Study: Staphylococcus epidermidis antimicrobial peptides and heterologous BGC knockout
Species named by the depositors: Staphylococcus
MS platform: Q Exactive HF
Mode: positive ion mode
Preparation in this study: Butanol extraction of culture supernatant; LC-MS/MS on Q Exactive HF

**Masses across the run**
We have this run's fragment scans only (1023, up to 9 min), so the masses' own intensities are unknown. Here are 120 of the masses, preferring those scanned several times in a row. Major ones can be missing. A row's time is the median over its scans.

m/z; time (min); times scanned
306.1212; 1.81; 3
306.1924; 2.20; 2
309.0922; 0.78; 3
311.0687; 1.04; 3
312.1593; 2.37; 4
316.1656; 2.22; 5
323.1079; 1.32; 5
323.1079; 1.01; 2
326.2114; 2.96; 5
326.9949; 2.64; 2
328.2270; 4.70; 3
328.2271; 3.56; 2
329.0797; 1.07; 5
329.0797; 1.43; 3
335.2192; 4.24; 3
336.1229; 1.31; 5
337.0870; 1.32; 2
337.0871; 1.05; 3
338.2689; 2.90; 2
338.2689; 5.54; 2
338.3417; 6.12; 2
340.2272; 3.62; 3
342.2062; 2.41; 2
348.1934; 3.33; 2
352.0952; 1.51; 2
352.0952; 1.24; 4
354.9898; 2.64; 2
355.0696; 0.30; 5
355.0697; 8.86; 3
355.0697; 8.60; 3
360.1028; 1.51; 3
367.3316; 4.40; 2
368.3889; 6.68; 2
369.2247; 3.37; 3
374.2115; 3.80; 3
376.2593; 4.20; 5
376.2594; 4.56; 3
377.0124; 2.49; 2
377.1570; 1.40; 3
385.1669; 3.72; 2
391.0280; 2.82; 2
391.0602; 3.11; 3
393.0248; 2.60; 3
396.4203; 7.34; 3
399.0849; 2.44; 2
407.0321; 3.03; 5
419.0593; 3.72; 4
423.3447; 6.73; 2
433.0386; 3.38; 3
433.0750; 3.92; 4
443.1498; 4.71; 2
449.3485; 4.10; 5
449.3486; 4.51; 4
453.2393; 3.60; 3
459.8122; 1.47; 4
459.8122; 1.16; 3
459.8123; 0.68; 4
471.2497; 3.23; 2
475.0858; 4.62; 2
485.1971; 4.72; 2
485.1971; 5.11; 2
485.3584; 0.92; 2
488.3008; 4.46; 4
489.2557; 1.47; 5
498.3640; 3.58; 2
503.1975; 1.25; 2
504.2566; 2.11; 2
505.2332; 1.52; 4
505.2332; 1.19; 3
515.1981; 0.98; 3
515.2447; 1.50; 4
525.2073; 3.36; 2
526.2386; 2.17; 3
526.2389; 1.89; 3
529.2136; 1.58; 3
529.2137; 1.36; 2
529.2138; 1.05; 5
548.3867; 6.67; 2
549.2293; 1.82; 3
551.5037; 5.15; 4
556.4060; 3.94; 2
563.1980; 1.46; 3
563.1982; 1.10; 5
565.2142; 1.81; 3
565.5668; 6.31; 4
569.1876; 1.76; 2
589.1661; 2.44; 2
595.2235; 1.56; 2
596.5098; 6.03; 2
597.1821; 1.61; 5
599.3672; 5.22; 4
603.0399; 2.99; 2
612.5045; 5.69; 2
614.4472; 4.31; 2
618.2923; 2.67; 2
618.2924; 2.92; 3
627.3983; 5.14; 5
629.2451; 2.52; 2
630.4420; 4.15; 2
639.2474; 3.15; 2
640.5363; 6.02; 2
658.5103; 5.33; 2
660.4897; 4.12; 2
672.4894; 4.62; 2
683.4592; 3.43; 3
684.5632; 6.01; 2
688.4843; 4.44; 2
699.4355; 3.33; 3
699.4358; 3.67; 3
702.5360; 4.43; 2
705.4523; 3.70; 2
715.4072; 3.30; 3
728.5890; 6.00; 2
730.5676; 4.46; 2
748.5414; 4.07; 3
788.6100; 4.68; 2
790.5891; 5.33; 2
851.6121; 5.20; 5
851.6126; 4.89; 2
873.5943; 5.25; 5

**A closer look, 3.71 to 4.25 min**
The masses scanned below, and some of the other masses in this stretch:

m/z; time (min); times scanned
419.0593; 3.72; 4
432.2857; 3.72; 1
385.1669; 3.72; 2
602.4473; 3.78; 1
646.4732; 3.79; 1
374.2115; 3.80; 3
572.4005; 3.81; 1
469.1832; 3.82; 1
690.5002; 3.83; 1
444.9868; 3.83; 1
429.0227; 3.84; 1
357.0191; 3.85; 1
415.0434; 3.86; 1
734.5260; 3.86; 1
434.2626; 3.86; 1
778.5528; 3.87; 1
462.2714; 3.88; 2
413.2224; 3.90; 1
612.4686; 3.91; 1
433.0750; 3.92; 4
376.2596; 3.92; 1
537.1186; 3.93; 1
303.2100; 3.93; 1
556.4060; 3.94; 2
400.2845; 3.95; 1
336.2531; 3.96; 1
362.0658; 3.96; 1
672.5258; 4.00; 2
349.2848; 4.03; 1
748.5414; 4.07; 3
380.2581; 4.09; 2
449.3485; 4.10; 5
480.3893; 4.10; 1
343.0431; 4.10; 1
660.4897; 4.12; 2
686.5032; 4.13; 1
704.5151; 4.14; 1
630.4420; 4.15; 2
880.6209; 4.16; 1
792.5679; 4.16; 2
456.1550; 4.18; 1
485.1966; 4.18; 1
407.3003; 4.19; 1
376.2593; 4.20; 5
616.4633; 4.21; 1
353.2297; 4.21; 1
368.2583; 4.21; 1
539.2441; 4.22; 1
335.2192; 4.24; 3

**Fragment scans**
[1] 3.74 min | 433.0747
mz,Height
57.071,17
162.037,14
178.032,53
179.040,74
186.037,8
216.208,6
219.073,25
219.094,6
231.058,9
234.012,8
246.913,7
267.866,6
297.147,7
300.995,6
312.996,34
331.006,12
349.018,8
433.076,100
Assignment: Fragments: 219.073 C9H16ClN2S+, 178.032 C9H8NOS+, 162.037 C9H8NS+, 57.071 C4H9+. Best ion formula, uncertain: C18H23Cl2N2O4S+.

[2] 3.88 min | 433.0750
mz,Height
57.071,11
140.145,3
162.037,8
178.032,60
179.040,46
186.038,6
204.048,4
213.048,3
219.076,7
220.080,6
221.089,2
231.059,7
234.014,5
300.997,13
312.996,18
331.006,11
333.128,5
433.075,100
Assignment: Best ion formula, uncertain: C18H23Cl2N2O4S+.

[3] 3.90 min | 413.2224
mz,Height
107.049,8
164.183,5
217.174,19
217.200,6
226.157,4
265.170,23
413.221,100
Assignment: Best ion formula, uncertain: C27H29N2O2+. A better scan would help confirm this.

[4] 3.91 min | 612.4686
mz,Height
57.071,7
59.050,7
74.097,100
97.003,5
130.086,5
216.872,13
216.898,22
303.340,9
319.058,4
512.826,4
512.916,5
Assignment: Small ions: 74.097 C4H12N+, 59.050 C3H7O+. Formula candidates: C31H66NO10+, score 0.21. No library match.

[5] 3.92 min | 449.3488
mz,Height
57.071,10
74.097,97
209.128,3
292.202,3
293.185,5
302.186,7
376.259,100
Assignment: Small ions: 74.097 C4H12N+. Formula candidates: C25H45N4O3+, score 0.44. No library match.

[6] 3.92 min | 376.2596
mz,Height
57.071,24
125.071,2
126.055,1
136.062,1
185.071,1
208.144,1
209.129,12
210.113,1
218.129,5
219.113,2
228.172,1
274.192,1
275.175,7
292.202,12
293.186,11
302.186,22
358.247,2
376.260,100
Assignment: [M+H]+ of C21H33N3O3, probably CC(C)(C)C(=O)Nc1cc(NC(=O)C(C)(C)C)cc(NC(=O)C(C)(C)C)c1.
Chance of each structure for C21H33N3O3 [M+H]+:
CC(C)(C)C(=O)Nc1cc(NC(=O)C(C)(C)C)cc(NC(=O)C(C)(C)C)c1, p=0.75
none of these, p=0.25

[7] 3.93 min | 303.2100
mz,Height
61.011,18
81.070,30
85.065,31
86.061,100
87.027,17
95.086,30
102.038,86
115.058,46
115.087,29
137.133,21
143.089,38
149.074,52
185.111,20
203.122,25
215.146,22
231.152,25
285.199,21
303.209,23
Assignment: Precursor loses H2O to 285.199. Small ions: 115.087 C5H11N2O+, 95.086 C7H11+, 86.061 C4H8NO+, 85.065 C5H9O+, 81.070 C6H9+. Formula candidates: C15H31N2O2S+, score 0.35. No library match.

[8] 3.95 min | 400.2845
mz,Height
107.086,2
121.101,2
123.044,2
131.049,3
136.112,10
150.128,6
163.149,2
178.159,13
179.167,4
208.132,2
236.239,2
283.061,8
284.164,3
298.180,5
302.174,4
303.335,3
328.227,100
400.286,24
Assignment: Assigned product ions: 328.227 C21H30NO2+, 178.159 C12H20N+, 150.128 C10H16N+, 136.112 C9H14N+. Ion formula C25H38NO3+; adduct and structure open.

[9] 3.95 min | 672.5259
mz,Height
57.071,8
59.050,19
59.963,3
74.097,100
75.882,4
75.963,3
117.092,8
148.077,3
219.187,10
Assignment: Small ions: 117.092 C6H13O2+, 74.097 C4H12N+. No confident formula. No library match.

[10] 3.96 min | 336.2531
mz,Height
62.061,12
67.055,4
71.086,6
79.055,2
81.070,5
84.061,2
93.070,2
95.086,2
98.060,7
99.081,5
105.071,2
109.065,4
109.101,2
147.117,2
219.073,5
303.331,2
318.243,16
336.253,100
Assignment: Fragment formulas: 318.243 C20H32NO2+, 98.060 C5H8NO+, 71.086 C5H11+, 62.061 C2H8NO+. Ion formula C20H34NO3+; adduct and structure open.

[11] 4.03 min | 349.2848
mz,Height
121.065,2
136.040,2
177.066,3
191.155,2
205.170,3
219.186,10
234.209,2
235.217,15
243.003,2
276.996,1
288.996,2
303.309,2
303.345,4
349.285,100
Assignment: Best ion formula, uncertain: C21H37N2O2+. This ion alone may not settle the call.

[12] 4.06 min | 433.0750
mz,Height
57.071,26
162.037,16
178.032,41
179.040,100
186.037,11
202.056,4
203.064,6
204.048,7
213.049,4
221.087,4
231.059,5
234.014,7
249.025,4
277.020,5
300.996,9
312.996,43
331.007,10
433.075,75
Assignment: Best ion formula, uncertain: C18H23Cl2N2O4S+.

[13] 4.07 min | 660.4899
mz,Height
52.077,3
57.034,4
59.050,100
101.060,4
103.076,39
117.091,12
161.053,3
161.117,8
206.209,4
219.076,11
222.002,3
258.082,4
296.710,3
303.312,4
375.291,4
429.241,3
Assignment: Fragments: 103.076 C5H11O2+, 59.050 C3H7O+. C32H70NO12+; most likely C32H66O12 as [M+NH4]+. No structure assigned. Likely class: Organooxygen compounds.

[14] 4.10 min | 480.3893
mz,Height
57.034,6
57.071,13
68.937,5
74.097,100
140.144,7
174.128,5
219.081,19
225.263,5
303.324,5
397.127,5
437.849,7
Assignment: Small ions: 140.144 C9H18N+, 74.097 C4H12N+. Formula candidates: C25H54NO7+, score 0.71. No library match.

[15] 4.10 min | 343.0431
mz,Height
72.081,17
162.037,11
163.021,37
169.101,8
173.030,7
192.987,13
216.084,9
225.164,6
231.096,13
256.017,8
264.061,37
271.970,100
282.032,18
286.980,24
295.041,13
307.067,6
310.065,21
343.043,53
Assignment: Precursor loses CH4S to 295.041, C4H8 to 286.980. Small ions: 72.081 C4H10N+. Formula candidates: C15H17Cl2N2OS+, score 0.49. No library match.

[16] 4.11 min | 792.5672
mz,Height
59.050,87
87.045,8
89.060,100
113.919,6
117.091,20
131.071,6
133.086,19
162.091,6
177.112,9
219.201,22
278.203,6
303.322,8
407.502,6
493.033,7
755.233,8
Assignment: Small ions: 133.086 C6H13O3+, 131.071 C6H11O3+, 117.091 C6H13O2+, 89.060 C4H9O2+, 87.045 C4H7O2+. Commonly read as 133.086 (polyethylene glycol unit), 89.060 (polyethylene glycol unit), though other structures fit. No confident formula. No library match.

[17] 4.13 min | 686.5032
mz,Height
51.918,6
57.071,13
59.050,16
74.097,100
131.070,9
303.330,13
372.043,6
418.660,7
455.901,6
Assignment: Best ion formula, uncertain: C34H72NO12+. This ion alone may not settle the call.

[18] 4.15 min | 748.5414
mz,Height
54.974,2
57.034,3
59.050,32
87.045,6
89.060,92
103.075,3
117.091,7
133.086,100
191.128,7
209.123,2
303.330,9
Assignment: Assigned ions: 133.086 C6H13O3+, 89.060 C4H9O2+, 59.050 C3H7O+. Best ion formula, uncertain: C36H78NO14+. Likely class: Organooxygen compounds.

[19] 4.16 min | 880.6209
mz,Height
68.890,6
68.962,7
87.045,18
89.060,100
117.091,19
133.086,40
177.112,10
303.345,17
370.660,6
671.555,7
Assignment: Assigned product ions: 133.086 C6H13O3+, 117.091 C6H13O2+, 89.060 C4H9O2+. C42H90NO17+; most likely C42H86O17 as [M+NH4]+. No structure assigned.

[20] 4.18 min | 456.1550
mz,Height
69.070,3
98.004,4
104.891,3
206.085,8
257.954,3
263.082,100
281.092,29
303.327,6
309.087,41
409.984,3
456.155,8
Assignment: C26H22N3O5+; most likely C26H21N3O5 as [M+H]+. No structure assigned.
Chance of each structure for C26H21N3O5 [M+H]+:
O=C(NC(Cc1ccccc1)C(=O)O)c1cc2c([nH]c3ccccc32)c(-c2ccc(CO)o2)n1 (in silico), p=0.21
none of these, p=0.79

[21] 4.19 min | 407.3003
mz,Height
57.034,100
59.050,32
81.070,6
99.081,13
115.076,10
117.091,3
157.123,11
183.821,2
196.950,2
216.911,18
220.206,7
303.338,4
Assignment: Tentatively C=CCOCC(C)OCC(C)OCC(C)OCC(C)OCC(C)OCC(C)O or a related isomer (C21H42O7, [M+H]+). Likely class: Organooxygen compounds.
Chance of each structure:
C=CCOCC(C)OCC(C)OCC(C)OCC(C)OCC(C)OCC(C)O as [M+H]+, p=0.42
PPG (7), CC(O)COC(C)COC(C)COC(C)COC(C)COC(C)COC(C)CO as [M+H-H2O]+, p=0.09
none of these, p=0.49

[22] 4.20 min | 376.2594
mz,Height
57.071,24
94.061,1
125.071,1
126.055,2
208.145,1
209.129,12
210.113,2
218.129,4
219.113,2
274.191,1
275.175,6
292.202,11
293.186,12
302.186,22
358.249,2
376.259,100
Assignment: [M+H]+ of C21H33N3O3, probably CC(C)(C)C(=O)Nc1cc(NC(=O)C(C)(C)C)cc(NC(=O)C(C)(C)C)c1. Likely class: Benzene and substituted derivatives.
Chance of each structure for C21H33N3O3 [M+H]+:
CC(C)(C)C(=O)Nc1cc(NC(=O)C(C)(C)C)cc(NC(=O)C(C)(C)C)c1, p=0.75
none of these, p=0.25

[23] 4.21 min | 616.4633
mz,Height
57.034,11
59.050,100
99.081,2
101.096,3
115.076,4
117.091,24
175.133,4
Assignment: Peaks explained: 175.133 C9H19O3+, 117.091 C6H13O2+, 59.050 C3H7O+, 57.034 C3H5O+. [M+NH4]+ of C30H62O11, probably PPG (10), CC(O)COC(C)COC(C)COC(C)COC(C)COC(C)COC(C)COC(C)COC(C)COC(C)CO. Likely class: Organooxygen compounds.
Chance of each structure for C30H62O11 [M+NH4]+:
PPG (10), CC(O)COC(C)COC(C)COC(C)COC(C)COC(C)COC(C)COC(C)COC(C)COC(C)CO, p=0.81
CC(O)COC(C)COC(C)COC(C)COC(C)COCC(C)OCC(C)OCC(C)OCC(C)OCC(C)O, p=0.06
none of these, p=0.13

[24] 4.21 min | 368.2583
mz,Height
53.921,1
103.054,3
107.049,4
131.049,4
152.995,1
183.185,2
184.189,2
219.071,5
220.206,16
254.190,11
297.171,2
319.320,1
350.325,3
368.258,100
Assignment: Best ion formula, uncertain: C24H34NO2+.

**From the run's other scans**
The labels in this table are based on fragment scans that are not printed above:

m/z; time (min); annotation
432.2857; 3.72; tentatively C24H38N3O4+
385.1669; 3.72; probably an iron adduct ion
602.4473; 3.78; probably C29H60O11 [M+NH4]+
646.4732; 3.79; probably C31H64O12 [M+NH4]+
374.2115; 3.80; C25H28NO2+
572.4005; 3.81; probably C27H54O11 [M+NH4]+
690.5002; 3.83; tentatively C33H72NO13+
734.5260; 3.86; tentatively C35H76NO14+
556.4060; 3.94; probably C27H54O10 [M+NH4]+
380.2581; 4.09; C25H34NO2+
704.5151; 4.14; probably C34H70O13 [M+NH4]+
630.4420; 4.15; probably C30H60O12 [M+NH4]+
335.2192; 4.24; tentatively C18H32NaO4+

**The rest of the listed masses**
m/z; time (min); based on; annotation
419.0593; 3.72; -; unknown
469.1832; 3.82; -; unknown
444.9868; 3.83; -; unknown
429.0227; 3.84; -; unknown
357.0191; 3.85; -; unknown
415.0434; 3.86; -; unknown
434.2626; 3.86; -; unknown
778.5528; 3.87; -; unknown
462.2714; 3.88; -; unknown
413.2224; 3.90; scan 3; tentatively C27H29N2O2+
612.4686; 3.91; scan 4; unknown
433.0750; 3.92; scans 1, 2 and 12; tentatively C18H23Cl2N2O4S+
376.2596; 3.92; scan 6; likely CC(C)(C)C(=O)Nc1cc(NC(=O)C(C)(C)C)cc(NC(=O)C(C)(C)C)c1, C21H33N3O3 [M+H]+, usually a lab contaminant
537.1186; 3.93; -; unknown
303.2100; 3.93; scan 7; unknown
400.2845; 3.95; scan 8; C25H38NO3+
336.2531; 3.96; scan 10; C20H34NO3+
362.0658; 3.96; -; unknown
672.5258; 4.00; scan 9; unknown
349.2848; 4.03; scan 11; tentatively C21H37N2O2+
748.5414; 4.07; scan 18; tentatively C36H78NO14+
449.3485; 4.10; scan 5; unknown
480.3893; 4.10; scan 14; unknown
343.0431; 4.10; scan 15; unknown
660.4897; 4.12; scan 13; probably C32H66O12 [M+NH4]+
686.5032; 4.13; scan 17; tentatively C34H72NO12+
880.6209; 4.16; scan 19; probably C42H86O17 [M+NH4]+
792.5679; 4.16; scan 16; unknown
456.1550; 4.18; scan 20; probably C26H21N3O5 [M+H]+
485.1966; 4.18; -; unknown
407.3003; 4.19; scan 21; tentatively C=CCOCC(C)OCC(C)OCC(C)OCC(C)OCC(C)OCC(C)O or an isomer, C21H42O7 [M+H]+, usually a lab contaminant
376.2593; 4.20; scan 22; likely CC(C)(C)C(=O)Nc1cc(NC(=O)C(C)(C)C)cc(NC(=O)C(C)(C)C)c1, C21H33N3O3 [M+H]+, usually a lab contaminant
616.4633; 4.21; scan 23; likely PPG (10), C30H62O11 [M+NH4]+, usually a lab contaminant
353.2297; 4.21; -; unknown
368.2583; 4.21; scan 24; tentatively C24H34NO2+
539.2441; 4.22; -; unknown